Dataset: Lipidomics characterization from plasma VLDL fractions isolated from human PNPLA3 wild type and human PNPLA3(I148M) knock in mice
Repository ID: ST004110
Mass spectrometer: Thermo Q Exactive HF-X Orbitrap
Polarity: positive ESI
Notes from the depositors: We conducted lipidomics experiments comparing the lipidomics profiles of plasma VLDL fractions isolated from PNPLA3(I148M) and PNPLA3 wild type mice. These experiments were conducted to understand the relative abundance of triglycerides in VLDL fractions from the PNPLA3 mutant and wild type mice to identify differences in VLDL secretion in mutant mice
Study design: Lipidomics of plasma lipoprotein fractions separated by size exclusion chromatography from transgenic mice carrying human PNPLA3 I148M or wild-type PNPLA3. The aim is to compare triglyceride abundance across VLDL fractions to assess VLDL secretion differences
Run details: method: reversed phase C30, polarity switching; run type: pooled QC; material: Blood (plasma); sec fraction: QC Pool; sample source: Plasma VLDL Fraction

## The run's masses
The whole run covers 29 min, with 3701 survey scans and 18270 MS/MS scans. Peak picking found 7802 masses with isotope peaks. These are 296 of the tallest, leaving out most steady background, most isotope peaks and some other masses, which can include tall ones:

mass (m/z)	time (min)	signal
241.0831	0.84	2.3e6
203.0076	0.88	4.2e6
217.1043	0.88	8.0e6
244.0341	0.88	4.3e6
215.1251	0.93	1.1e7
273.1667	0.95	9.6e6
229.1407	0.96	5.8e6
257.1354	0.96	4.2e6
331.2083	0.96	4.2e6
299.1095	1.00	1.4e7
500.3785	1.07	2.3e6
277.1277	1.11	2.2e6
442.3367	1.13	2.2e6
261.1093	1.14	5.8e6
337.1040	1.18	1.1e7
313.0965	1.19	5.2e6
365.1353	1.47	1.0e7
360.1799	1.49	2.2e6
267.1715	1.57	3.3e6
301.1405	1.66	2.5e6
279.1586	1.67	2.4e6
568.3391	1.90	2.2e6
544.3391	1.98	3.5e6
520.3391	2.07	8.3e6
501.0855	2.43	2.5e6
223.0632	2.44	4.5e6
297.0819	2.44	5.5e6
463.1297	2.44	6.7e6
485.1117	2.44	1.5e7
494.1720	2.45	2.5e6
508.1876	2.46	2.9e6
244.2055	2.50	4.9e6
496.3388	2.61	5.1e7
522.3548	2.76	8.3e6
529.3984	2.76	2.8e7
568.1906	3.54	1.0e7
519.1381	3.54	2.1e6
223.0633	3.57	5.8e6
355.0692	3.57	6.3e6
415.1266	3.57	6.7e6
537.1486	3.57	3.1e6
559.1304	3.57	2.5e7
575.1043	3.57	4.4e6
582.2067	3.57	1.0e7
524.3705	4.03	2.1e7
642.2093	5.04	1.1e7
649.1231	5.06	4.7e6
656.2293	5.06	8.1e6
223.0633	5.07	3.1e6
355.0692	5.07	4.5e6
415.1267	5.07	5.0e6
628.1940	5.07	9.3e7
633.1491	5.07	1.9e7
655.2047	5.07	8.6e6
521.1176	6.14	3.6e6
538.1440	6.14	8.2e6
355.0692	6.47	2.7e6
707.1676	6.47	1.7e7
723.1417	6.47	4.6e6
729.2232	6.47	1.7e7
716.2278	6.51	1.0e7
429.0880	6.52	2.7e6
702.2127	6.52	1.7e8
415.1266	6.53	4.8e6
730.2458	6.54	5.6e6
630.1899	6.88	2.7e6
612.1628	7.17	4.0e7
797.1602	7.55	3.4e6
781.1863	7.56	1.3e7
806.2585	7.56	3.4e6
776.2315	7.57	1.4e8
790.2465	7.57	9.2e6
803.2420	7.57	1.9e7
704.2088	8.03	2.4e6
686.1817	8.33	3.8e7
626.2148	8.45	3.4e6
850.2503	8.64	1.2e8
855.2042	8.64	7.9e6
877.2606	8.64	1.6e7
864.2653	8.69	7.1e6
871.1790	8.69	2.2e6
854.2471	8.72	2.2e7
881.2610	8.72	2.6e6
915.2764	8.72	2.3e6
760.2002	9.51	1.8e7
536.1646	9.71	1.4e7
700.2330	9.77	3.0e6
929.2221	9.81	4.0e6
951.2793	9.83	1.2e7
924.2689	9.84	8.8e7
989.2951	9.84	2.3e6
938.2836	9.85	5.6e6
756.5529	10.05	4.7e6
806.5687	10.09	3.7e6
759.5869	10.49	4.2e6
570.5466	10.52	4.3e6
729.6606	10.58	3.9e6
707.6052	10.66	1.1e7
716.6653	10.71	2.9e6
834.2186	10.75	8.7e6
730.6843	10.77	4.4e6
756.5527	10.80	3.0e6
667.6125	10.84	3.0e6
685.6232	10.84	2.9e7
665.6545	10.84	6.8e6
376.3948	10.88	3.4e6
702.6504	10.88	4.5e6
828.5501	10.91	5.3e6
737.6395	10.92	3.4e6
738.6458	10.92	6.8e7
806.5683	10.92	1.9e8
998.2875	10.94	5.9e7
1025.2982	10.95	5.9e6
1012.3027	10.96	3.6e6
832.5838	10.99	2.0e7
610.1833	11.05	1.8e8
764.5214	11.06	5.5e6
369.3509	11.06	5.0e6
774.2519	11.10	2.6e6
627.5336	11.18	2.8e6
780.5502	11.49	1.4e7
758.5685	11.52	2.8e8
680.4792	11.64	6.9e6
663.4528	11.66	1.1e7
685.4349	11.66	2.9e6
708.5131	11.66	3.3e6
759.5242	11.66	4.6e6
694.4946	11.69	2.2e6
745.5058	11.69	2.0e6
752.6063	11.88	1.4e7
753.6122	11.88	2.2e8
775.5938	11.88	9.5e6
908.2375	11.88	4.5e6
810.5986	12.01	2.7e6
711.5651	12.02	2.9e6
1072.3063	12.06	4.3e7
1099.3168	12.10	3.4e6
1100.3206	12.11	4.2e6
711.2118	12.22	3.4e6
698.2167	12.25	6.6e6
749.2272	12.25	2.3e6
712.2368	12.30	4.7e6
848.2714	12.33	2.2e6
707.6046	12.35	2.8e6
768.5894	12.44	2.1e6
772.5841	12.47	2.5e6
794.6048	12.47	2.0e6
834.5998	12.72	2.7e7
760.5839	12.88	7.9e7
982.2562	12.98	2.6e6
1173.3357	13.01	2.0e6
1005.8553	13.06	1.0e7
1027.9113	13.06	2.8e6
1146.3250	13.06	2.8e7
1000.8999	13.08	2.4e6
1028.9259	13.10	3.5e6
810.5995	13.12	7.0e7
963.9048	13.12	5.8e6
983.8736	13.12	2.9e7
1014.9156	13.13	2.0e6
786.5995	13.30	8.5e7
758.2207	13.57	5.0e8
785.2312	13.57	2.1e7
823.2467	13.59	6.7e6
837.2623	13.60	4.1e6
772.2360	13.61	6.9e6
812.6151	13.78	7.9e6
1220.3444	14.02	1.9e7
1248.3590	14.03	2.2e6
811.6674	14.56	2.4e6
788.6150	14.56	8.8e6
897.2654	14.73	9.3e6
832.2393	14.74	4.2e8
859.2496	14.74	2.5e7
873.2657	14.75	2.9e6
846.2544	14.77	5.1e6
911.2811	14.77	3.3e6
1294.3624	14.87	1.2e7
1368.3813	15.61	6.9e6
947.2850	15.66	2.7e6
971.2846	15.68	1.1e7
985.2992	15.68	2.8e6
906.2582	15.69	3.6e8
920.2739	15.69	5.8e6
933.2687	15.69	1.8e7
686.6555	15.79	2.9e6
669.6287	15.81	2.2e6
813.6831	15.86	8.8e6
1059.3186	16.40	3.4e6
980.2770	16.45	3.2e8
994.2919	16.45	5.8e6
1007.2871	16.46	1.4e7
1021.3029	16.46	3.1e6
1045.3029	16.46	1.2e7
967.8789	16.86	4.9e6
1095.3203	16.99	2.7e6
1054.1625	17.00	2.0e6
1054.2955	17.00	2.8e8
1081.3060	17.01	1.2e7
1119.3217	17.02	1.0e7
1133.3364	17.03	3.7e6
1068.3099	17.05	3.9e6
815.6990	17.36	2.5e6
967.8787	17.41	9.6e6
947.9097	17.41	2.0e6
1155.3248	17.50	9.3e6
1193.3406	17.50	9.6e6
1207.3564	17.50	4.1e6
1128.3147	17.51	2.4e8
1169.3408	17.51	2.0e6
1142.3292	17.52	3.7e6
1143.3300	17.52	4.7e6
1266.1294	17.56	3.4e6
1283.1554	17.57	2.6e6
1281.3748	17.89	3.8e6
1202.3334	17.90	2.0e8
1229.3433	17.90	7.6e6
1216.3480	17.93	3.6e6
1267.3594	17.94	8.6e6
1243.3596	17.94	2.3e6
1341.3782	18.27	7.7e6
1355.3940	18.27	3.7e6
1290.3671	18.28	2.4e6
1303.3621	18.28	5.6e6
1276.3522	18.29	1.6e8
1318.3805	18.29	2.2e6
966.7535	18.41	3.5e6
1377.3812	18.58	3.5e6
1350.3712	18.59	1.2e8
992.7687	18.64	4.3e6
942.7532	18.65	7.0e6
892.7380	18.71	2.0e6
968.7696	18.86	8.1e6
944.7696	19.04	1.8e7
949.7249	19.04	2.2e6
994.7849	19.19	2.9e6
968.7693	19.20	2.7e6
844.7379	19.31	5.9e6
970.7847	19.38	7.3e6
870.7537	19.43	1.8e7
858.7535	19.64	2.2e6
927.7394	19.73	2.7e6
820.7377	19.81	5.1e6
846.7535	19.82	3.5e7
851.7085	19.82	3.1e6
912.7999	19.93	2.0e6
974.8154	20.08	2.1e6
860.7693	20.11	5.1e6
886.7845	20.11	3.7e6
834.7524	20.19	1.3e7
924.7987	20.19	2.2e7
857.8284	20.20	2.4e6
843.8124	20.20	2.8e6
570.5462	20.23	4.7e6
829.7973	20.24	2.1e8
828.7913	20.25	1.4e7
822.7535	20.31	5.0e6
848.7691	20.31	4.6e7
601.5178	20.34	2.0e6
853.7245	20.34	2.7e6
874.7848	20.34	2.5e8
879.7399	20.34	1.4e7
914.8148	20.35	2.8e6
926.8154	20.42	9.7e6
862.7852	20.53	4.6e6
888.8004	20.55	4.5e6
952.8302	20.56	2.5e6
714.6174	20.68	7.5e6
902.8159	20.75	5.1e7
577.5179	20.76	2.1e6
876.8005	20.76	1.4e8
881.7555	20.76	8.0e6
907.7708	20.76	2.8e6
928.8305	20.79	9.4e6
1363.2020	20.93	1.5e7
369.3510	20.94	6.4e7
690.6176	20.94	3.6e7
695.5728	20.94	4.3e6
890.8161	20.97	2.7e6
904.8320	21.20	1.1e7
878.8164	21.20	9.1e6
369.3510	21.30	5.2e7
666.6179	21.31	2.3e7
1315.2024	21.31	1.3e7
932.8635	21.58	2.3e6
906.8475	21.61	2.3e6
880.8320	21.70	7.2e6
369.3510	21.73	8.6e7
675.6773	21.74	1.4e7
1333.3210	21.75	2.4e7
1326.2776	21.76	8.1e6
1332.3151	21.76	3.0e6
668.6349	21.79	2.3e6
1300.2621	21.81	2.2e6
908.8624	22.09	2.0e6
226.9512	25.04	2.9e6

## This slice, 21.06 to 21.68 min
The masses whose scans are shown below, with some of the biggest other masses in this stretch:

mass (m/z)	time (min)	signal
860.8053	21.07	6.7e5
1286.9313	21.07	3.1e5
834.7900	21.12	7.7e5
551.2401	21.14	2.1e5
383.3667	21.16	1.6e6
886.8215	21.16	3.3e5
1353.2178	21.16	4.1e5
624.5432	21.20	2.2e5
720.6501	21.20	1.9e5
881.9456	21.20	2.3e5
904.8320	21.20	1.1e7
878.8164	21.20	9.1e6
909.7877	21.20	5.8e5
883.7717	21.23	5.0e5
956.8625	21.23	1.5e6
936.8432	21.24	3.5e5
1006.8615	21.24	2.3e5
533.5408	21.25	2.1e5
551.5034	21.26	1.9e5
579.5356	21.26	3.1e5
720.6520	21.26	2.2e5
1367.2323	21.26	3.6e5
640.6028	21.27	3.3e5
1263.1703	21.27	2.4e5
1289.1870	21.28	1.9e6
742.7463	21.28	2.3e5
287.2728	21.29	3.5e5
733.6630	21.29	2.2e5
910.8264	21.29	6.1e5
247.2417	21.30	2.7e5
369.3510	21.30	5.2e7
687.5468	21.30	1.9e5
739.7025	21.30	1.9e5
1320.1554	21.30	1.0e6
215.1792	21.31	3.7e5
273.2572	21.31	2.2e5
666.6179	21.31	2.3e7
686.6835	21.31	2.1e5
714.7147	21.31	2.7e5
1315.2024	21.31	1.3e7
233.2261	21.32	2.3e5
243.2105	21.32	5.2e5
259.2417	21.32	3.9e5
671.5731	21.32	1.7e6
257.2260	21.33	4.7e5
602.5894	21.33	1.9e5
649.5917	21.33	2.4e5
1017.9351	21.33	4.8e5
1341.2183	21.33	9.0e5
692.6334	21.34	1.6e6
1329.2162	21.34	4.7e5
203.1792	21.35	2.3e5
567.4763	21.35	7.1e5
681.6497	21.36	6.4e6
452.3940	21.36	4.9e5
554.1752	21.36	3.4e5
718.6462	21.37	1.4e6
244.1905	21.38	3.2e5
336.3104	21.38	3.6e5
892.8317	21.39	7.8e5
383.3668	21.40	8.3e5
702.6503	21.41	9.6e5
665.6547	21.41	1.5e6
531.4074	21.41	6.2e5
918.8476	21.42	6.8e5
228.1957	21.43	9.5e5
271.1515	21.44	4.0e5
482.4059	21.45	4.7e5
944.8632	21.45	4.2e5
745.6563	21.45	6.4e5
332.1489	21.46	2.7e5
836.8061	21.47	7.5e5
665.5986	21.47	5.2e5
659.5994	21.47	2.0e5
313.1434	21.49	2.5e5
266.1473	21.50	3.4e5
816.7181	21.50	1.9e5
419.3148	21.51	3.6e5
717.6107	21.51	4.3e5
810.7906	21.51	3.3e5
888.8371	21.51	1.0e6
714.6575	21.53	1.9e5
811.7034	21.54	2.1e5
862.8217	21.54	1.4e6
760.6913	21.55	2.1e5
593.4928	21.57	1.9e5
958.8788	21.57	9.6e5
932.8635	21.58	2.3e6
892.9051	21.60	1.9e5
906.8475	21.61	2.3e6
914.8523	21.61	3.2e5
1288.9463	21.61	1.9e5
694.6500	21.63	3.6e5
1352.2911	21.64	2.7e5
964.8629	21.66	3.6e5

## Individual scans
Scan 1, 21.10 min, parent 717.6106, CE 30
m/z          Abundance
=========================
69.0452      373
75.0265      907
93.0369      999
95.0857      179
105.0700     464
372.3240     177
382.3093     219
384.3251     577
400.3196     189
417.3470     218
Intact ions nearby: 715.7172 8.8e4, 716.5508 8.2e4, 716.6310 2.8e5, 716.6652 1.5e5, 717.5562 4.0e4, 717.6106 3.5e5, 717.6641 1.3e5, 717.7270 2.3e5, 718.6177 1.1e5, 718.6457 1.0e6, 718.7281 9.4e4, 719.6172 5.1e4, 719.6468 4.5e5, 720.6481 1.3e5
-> Low-mass fragments fit 105.0700 C8H9+, 95.0857 C7H11+, 69.0452 C3H5N2+. Formula: undetermined. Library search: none. The spectrum may be mixed.

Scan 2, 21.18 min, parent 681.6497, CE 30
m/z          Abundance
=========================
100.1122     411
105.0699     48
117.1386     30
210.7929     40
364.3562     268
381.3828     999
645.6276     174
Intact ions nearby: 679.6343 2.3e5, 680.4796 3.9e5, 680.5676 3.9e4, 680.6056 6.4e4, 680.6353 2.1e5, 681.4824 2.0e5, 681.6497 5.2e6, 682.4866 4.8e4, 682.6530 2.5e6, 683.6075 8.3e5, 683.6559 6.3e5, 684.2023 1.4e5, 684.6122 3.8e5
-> The ion is C42H85N2O4+.

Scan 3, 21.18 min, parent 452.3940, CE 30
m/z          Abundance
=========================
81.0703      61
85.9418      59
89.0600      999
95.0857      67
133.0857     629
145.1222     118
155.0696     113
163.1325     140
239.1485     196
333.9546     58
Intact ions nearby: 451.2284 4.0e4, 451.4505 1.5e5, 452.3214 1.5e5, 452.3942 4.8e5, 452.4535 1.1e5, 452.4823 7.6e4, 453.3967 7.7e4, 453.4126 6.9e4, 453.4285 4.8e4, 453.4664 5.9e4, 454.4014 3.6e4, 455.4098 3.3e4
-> C24H54NO6+; most likely C24H50O6 as [M+NH4]+. No structure assigned. (p = 0.76).
Ranked candidates for C24H50O6 [M+NH4]+:
  CCCCCCCCCCCCCCOCCOCCOCCOCCOCCO 16%
  CCCCCCCCCCOCCOCCOCCOCCOCCOCCCC 9%
  other 75%

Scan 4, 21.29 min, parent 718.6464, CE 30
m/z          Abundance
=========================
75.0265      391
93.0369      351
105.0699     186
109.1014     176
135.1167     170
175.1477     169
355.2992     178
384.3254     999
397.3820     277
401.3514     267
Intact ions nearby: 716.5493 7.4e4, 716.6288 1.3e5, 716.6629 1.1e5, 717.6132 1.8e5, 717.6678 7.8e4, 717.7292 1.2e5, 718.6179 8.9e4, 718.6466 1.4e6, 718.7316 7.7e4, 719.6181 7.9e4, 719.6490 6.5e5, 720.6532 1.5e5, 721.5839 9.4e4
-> Low-mass fragments fit 135.1167 C10H15+, 109.1014 C8H13+, 105.0699 C8H9+. Formula: undetermined. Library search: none.

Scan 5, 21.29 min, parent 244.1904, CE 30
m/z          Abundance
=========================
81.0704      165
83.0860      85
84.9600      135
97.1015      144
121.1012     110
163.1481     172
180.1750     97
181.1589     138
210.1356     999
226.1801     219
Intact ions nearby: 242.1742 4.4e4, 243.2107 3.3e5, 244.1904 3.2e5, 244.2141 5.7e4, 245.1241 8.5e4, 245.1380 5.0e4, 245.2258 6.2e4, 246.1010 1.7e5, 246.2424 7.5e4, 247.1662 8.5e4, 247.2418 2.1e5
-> Precursor loses H2O to 226.1801. C13H26NO3+; most likely C13H25NO3 as [M+H]+. No structure assigned.

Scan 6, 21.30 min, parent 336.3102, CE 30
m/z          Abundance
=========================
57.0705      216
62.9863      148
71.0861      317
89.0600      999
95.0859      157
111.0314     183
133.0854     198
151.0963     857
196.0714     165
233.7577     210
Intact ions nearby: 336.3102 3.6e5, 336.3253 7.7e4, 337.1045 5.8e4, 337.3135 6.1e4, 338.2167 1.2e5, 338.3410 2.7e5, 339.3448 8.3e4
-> Triethylene Glycol Monododecyl Ether, CCCCCCCCCCCCOCCOCCOCCO or a close isomer (C18H38O4, [M+NH4]+). (p = 0.93). Class: Organooxygen compounds.
Ranked candidates for C18H38O4 [M+NH4]+:
  Triethylene Glycol Monododecyl Ether, CCCCCCCCCCCCOCCOCCOCCO 38%
  2-[2-[2-(10-methylundecoxy)ethoxy]ethoxy]ethanol, CC(C)CCCCCCCCCOCCOCCOCCO 3%
  other 59%

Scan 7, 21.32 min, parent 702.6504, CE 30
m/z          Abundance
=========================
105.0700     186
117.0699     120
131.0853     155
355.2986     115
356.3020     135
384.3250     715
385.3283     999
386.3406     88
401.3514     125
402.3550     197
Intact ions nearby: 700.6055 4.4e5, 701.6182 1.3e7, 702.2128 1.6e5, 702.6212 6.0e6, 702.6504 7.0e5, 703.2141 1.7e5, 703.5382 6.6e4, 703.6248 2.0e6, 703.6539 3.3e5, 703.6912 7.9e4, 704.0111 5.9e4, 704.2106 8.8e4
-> Low-mass fragments fit 131.0853 C10H11+, 117.0699 C9H9+, 105.0700 C8H9+. Formula: undetermined. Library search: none. The spectrum may be mixed.

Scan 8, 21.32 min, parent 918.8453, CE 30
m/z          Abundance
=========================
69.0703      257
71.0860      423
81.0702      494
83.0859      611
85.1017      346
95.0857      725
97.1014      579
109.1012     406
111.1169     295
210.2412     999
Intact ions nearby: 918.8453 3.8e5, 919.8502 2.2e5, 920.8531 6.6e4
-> The ion is C58H112NO6+. (p = 0.98) Class: Glycerolipids.

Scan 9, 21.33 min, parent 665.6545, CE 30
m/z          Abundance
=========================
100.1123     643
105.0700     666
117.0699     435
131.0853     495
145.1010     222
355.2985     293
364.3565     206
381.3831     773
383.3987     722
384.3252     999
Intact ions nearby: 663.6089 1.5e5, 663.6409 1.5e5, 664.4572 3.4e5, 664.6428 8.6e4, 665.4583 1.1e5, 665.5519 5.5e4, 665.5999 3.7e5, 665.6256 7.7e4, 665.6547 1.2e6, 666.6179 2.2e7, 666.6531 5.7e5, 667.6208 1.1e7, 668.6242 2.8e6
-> C42H85N2O3+; most likely C42H84N2O3 as [M+H]+. No structure assigned.

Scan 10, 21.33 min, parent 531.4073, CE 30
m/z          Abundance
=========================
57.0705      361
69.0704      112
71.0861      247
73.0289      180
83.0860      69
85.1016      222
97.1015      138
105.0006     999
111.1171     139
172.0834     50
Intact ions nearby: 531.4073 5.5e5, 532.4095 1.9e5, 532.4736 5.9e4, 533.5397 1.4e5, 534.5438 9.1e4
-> Likely CCCCCCCCCCCCOC(=O)CCSCCC(=O)OCCCCCCC(O)CCCCC or a close isomer (C30H58O5S, [M+H]+). (p = 0.85) Class: Carboxylic acids and derivatives.

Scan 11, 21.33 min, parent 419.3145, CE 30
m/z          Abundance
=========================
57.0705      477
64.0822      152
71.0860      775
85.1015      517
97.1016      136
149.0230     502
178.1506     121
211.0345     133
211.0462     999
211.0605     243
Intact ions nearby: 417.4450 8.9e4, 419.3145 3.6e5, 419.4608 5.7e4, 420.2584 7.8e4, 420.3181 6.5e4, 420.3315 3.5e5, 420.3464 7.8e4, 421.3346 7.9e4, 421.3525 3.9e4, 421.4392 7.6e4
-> C26H43O4+; most likely C26H42O4 as [M+H]+. No structure assigned. (p = 0.85). Class: Benzene and substituted derivatives.
Ranked candidates for C26H42O4 [M+H]+:
  Maxacalcitol, C=C1C(=CC=C2CCCC3(C)C2CCC3C(C)OCCC(C)(C)O)CC(O)CC1O 44%
  Diisononyl phthalate, CC(C)CCCCCCOC(=O)c1ccccc1C(=O)OCCCCCCC(C)C 9%
  Octyl decyl phthalate, CCCCCCCCCCOC(=O)c1ccccc1C(=O)OCCCCCCCC 7%
  Dinonyl phthalate, CCCCCCCCCOC(=O)c1ccccc1C(=O)OCCCCCCCCC 4%
  other 36%

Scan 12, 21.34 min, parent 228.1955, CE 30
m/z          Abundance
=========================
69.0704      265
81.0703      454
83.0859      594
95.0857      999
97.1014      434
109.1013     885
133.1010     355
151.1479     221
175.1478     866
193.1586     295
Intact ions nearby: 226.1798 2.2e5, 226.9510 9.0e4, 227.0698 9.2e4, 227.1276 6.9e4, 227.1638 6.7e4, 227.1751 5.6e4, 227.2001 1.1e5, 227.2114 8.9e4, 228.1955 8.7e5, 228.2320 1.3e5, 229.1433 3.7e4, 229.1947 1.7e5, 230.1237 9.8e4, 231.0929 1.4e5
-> The ion is C13H26NO2+. (p = 1.00) Class: Fatty Acyls.

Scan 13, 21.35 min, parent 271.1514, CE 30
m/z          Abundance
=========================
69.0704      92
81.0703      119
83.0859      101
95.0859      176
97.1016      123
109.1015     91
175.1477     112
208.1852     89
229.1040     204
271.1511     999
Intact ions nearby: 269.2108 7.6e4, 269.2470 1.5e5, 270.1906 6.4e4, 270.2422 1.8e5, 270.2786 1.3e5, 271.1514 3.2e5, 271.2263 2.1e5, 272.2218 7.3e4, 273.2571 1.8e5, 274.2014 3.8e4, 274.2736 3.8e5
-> Precursor loses C3H6 to 229.1040. Best ion formula, uncertain: C10H19N6O3+. The call may need more than this one scan. (p = 0.62)

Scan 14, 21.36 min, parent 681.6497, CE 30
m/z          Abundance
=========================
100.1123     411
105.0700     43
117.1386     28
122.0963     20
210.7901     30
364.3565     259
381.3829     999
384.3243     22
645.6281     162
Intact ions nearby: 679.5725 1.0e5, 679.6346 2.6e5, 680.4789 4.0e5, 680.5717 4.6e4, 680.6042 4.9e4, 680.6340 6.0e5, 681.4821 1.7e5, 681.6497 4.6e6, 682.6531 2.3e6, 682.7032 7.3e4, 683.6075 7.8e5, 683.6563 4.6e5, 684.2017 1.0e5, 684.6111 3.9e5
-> The ion is C42H85N2O4+.

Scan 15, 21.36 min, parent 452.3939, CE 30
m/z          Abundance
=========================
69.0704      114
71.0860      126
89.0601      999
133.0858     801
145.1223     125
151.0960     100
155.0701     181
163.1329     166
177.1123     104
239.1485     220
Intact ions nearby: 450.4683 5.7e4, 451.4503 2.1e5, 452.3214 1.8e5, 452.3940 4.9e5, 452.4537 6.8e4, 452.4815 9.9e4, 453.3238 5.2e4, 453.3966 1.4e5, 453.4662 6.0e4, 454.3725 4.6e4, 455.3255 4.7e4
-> C24H54NO6+; most likely C24H50O6 as [M+NH4]+. No structure assigned. (p = 0.78).
Ranked candidates for C24H50O6 [M+NH4]+:
  CCCCCCCCCCCCCCOCCOCCOCCOCCOCCO 16%
  CCCCCCCCCCOCCOCCOCCOCCOCCOCCCC 9%
  other 75%

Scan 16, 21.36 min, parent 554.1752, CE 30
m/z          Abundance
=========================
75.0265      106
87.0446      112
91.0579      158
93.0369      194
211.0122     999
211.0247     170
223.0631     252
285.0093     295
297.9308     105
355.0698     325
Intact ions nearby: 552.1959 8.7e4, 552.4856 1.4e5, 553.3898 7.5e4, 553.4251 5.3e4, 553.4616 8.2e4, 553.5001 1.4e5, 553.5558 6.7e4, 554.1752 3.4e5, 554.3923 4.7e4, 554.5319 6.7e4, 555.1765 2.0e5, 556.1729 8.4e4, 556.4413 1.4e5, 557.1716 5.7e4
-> Likely siloxane background ion. (p = 0.95)

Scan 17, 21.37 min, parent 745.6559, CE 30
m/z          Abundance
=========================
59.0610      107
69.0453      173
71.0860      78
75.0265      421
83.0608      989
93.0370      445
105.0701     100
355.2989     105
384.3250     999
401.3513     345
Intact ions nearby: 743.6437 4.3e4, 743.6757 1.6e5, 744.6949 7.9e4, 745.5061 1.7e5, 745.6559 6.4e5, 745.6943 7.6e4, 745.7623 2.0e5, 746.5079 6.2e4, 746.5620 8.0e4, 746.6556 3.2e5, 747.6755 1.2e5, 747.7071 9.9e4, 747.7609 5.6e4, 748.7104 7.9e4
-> Low-mass fragments fit 105.0701 C8H9+, 83.0608 C4H7N2+, 71.0860 C5H11+, 69.0453 C3H5N2+. Formula: undetermined. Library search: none.

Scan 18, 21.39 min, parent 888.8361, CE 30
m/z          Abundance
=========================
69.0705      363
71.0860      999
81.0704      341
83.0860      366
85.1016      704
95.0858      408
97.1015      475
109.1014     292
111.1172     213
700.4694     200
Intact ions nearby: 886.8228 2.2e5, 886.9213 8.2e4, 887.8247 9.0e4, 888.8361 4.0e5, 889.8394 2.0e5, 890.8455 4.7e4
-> Best ion formula, uncertain: C57H110NO5+.

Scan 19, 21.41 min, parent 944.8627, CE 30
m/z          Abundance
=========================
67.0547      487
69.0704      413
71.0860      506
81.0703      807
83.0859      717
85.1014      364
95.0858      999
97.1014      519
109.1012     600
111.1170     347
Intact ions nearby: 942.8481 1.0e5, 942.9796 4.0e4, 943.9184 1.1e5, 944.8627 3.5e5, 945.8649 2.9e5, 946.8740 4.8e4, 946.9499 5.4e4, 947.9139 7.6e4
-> C60H114NO6+; most likely C60H110O6 as [M+NH4]+. No structure assigned. (p = 0.97) Class: Glycerolipids.

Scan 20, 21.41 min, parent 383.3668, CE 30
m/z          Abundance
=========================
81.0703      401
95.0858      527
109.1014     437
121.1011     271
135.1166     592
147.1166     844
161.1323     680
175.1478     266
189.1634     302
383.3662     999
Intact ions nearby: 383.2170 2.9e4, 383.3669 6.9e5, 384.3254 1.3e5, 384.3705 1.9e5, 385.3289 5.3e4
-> The ion is C28H47+. (p = 1.00). Class: Steroids and steroid derivatives.
Ranked candidates:
  Campesterol, CC(C)C(C)CCC(C)C1CCC2C3CC=C4CC(O)CCC4(C)C3CCC12C as [M+H-H2O]+ 26%
  6alpha-hydroxycampestanol, CC(C)C(C)CCC(C)C1CCC2C3CC(O)C4CC(O)CCC4(C)C3CCC12C as [M+H-2H2O]+ 4%
  other 70%

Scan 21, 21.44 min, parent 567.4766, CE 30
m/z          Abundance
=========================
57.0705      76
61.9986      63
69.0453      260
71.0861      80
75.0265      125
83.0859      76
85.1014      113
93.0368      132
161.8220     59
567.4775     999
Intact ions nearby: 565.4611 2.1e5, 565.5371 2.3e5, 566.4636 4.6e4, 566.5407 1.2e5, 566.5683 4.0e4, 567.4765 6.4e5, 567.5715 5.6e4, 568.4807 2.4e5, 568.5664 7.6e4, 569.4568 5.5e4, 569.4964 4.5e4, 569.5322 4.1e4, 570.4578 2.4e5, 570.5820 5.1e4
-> Low-mass fragments fit 85.1014 C6H13+, 83.0859 C6H11+, 71.0861 C5H11+. Formula: undetermined. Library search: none.

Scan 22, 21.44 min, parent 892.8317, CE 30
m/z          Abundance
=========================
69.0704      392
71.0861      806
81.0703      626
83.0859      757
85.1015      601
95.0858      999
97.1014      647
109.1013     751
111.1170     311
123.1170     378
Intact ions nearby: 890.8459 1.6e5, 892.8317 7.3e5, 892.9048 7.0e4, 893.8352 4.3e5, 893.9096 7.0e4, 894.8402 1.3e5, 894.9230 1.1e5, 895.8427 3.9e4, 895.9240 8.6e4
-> Level 3: TG 53:1 | C56H106O6 | [M+NH4]+.

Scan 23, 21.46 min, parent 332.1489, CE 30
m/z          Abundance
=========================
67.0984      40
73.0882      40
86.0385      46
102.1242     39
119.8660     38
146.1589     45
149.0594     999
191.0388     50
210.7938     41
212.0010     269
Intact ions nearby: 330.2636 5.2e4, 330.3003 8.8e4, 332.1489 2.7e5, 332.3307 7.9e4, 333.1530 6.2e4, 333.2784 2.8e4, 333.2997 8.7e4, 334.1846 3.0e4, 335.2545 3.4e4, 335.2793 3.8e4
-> Best ion formula, uncertain: C18H22NO5+. (p = 0.81)

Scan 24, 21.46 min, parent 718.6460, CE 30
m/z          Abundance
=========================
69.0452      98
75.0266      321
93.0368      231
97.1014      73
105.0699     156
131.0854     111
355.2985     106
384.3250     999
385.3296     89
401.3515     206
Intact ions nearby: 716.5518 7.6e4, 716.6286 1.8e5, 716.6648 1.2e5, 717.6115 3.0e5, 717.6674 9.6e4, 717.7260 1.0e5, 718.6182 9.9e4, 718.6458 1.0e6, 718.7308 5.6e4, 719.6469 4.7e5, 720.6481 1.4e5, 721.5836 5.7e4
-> Low-mass fragments fit 131.0854 C10H11+, 105.0699 C8H9+, 97.1014 C7H13+, 69.0452 C3H5N2+. Formula: undetermined. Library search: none.

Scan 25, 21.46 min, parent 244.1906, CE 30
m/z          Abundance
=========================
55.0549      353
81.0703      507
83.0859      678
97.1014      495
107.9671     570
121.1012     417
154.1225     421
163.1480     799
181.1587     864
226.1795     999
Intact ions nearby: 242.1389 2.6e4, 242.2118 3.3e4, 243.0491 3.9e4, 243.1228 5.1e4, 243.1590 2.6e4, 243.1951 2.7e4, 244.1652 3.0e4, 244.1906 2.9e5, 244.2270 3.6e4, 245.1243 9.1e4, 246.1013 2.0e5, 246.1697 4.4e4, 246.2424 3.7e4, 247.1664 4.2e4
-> Precursor loses H2O to 226.1795. Tentatively N-Undecanoylglycine, CCCCCCCCCCC(=O)NCC(=O)O or a related isomer (C13H25NO3, [M+H]+). (p = 0.57)

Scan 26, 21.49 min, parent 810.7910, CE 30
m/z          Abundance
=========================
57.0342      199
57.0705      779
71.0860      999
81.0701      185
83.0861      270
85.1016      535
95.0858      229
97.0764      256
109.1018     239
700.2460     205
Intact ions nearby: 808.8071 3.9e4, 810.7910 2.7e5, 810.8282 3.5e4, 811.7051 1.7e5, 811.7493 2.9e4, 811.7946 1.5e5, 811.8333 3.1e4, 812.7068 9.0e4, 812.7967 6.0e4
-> Best ion formula, uncertain: C51H104NO5+.

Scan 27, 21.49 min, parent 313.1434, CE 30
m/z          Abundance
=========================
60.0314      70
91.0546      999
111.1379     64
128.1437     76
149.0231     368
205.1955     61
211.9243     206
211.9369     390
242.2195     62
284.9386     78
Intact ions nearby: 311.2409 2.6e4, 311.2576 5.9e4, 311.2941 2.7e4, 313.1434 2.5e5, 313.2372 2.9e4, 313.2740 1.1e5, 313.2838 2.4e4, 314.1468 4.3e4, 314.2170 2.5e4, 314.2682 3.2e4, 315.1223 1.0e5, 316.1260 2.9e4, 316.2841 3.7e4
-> Low-mass fragments fit 149.0231 C8H5O3+, 128.1437 C8H18N+, 91.0546 C7H7+. Formula: undetermined. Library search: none.

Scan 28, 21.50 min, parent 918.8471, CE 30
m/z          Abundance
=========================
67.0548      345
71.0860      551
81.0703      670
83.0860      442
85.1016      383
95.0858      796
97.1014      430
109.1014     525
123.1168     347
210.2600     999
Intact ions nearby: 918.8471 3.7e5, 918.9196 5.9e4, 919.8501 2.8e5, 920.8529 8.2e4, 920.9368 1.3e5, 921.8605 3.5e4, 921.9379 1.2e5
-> Best ion formula, uncertain: C58H112NO6+. (p = 0.90) Class: Glycerolipids.

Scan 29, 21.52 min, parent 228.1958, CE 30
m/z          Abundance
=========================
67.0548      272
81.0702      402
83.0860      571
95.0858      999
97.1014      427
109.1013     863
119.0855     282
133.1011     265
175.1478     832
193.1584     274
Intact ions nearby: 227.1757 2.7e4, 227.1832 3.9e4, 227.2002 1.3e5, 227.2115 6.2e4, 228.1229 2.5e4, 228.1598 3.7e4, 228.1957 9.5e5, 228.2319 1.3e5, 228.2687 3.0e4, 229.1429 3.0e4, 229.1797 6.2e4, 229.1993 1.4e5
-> The ion is C13H26NO2+. (p = 1.00) Class: Fatty Acyls.

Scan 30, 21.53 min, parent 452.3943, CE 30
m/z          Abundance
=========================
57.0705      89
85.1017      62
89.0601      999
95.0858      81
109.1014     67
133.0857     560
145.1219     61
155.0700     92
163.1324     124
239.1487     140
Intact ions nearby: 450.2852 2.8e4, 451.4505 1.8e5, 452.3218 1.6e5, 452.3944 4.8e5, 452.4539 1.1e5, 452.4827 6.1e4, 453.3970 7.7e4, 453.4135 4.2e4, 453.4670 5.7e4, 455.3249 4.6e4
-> Tentatively CCCCCCCCCCCCCCOCCOCCOCCOCCOCCO or a related isomer (C24H50O6, [M+NH4]+). (p = 0.52). Class: Organooxygen compounds.
Ranked candidates for C24H50O6 [M+NH4]+:
  CCCCCCCCCCCCCCOCCOCCOCCOCCOCCO 42%
  other 58%

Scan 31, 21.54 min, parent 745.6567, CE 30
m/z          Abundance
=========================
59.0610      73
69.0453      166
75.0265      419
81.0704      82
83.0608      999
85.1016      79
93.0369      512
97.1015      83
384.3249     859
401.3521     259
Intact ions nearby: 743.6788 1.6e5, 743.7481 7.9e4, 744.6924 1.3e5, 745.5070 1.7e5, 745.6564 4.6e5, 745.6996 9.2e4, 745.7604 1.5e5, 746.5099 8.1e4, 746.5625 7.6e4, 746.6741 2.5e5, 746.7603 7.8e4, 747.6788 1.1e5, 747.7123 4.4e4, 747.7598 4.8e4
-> Low-mass fragments fit 97.1015 C7H13+, 85.1016 C6H13+, 83.0608 C4H7N2+, 81.0704 C6H9+, 69.0453 C3H5N2+. Formula: undetermined. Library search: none.

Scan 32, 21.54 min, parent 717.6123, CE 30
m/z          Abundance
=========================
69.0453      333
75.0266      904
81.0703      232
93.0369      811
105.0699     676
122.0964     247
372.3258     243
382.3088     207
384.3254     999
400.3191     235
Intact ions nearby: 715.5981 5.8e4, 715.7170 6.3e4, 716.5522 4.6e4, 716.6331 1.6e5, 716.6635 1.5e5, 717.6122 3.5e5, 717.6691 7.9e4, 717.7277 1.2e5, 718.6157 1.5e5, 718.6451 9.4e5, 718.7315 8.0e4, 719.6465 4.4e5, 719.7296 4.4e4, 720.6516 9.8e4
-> Low-mass fragments fit 122.0964 C8H12N+, 105.0699 C8H9+, 81.0703 C6H9+, 69.0453 C3H5N2+. Formula: undetermined. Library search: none.

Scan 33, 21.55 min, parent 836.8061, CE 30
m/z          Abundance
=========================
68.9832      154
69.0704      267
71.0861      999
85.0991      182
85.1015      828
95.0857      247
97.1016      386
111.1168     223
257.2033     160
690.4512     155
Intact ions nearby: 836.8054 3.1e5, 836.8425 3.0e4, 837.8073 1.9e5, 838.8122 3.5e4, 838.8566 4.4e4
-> Best ion formula, uncertain: C53H106NO5+.

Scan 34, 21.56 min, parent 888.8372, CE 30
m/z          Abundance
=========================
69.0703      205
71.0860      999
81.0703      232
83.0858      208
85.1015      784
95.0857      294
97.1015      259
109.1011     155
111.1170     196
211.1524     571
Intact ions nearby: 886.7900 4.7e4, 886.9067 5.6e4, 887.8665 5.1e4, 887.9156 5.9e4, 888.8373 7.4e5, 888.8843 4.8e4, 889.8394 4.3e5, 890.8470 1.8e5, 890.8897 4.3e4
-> Best ion formula, uncertain: C57H110NO5+.

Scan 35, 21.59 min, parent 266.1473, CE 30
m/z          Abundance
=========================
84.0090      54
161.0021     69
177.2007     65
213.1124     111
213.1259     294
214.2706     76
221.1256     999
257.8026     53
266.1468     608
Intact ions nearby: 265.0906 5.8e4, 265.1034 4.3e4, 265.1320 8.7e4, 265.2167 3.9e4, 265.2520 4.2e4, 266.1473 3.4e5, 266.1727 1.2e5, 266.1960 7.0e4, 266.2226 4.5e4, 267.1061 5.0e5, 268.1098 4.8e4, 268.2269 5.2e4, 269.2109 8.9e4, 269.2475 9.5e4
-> Precursor loses CH3NO to 221.1256. Best ion formula, uncertain: C11H21N3NaO3+. (p = 0.82). Class: Carboxylic acids and derivatives. A better scan would help confirm this.
Ranked candidates for C11H21N3O3 [M+Na]+:
  N6-Prolyl-Lysine, NC(CCCCNC(=O)C1CCCN1)C(=O)O 11%
  other 89%

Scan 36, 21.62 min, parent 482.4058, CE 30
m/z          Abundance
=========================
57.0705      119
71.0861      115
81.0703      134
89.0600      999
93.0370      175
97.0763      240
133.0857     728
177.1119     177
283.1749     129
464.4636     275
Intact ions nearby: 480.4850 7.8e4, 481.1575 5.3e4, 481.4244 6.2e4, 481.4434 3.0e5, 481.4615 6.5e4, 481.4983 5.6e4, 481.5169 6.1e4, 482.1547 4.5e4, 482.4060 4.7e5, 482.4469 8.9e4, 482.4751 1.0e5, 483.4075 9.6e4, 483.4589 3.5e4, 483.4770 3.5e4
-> Low-mass fragments fit 133.0857 C6H13O3+, 97.0763 C5H9N2+, 89.0600 C4H9O2+, 81.0703 C6H9+, 71.0861 C5H11+. Formula: undetermined. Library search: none.

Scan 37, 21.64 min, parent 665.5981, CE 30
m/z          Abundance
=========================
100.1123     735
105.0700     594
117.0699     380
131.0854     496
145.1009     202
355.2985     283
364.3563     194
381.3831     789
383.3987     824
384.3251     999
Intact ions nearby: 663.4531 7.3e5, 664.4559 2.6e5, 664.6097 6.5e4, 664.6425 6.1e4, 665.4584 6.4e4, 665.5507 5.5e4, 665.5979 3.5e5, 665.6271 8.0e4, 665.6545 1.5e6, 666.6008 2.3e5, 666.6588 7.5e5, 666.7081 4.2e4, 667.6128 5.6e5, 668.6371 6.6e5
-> Low-mass fragments fit 145.1009 C11H13+, 131.0854 C10H11+, 117.0699 C9H9+, 105.0700 C8H9+, 100.1123 C6H14N+. Formula: undetermined. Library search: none. The spectrum may be mixed.

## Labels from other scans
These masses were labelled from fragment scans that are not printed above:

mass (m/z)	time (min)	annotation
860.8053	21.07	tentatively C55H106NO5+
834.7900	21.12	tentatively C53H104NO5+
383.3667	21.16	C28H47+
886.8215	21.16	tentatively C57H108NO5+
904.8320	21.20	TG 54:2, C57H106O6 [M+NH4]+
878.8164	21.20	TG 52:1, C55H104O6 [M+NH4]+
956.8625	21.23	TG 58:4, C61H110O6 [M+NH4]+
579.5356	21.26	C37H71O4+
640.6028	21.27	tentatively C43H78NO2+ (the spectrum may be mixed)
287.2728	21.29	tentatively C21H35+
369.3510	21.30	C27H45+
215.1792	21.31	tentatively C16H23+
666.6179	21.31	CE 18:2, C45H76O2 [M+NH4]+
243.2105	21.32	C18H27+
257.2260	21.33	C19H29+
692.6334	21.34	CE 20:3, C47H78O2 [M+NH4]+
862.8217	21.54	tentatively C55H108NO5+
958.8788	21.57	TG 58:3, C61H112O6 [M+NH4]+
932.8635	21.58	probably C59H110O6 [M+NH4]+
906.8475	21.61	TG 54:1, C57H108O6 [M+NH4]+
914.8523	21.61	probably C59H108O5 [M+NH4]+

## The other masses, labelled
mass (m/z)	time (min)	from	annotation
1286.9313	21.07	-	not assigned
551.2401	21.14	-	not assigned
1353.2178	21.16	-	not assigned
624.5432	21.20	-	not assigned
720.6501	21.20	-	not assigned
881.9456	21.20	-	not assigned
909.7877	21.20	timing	probably [M+Na]+ of the molecule that gives 904.8320 (TG 54:2)
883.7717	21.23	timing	probably [M+Na]+ of the molecule that gives 878.8164 (TG 52:1)
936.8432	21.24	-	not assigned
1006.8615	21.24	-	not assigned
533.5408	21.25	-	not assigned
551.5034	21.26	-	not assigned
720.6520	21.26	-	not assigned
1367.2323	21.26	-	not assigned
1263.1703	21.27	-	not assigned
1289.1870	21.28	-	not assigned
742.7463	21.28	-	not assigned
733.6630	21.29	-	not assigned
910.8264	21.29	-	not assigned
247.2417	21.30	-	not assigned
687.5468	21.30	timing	probably [M+K]+ of the molecule that gives 666.6179 (CE 18:2)
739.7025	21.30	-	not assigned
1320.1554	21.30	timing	probably [2M+Na]+ of the molecule that gives 666.6179 (CE 18:2)
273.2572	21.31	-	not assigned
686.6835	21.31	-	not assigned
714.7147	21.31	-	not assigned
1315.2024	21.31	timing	probably [2M+NH4]+ of the molecule that gives 666.6179 (CE 18:2)
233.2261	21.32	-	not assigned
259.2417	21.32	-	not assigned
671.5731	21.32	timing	probably [M+Na]+ of the molecule that gives 666.6179 (CE 18:2)
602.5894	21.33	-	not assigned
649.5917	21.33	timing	probably [M+H]+ of the molecule that gives 666.6179 (CE 18:2)
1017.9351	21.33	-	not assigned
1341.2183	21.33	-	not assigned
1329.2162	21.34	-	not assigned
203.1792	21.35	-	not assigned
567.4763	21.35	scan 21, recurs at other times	not assigned (perhaps background, or a peak's tail)
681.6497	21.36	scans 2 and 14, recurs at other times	probably C42H85N2O4+ (perhaps background, or a peak's tail)
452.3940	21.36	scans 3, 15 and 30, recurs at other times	tentatively CCCCCCCCCCCCCCOCCOCCOCCOCCOCCO or an isomer, C24H50O6 [M+NH4]+, usually a lab contaminant (perhaps background, or a peak's tail)
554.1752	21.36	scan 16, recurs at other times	probably a siloxane background ion (perhaps background, or a peak's tail)
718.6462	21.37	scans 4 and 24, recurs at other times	not assigned (perhaps background, or a peak's tail)
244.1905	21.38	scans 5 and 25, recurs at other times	tentatively N-Undecanoylglycine or an isomer, C13H25NO3 [M+H]+ (perhaps background, or a peak's tail)
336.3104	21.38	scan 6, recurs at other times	Triethylene Glycol Monododecyl Ether or an isomer, C18H38O4 [M+NH4]+, usually a lab contaminant (perhaps background, or a peak's tail)
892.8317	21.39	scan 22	TG 53:1, C56H106O6 [M+NH4]+
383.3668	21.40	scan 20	C28H47+
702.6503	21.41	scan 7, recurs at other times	not assigned (perhaps background, or a peak's tail)
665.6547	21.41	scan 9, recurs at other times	probably C42H84N2O3 [M+H]+ (perhaps background, or a peak's tail)
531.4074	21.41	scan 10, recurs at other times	likely CCCCCCCCCCCCOC(=O)CCSCCC(=O)OCCCCCCC(O)CCCCC or an isomer, C30H58O5S [M+H]+, usually a lab contaminant (perhaps background, or a peak's tail)
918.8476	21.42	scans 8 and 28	C58H112NO6+
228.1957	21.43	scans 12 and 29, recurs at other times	C13H26NO2+ (perhaps background, or a peak's tail)
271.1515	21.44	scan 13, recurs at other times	tentatively C10H19N6O3+ (perhaps background, or a peak's tail)
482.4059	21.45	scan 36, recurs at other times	not assigned (perhaps background, or a peak's tail)
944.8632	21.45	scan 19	probably C60H110O6 [M+NH4]+
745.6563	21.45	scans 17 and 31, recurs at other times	not assigned (perhaps background, or a peak's tail)
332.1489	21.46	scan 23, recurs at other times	tentatively C18H22NO5+ (perhaps background, or a peak's tail)
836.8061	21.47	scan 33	tentatively C53H106NO5+
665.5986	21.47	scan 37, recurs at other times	not assigned (perhaps background, or a peak's tail)
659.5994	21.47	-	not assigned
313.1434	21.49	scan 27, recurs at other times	not assigned (perhaps background, or a peak's tail)
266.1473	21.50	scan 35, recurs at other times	tentatively C11H21N3NaO3+ (perhaps background, or a peak's tail)
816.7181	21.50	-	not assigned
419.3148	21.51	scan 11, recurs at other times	probably C26H42O4 [M+H]+ (perhaps background, or a peak's tail)
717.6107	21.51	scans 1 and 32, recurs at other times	not assigned (perhaps background, or a peak's tail)
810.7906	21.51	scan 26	tentatively C51H104NO5+
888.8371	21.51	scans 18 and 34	tentatively C57H110NO5+
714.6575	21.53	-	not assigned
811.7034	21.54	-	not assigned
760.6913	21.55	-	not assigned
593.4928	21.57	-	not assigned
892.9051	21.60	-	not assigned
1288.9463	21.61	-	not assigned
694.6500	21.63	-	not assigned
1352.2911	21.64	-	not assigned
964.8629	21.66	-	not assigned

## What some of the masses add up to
- At 21.20 min, 2 masses probably come from one molecule, TG 54:2 (C57H106O6): 904.8320 [M+NH4]+ and 909.7877 [M+Na]+.
- At 21.20 min, 2 masses probably come from one molecule, TG 52:1 (C55H104O6): 878.8164 [M+NH4]+ and 883.7717 [M+Na]+.
- At 21.31 min, 6 masses probably come from one molecule, CE 18:2 (C45H76O2): 666.6179 [M+NH4]+, 649.5917 [M+H]+, 671.5731 [M+Na]+, 687.5468 [M+K]+, 1320.1554 [2M+Na]+ and 1315.2024 [2M+NH4]+.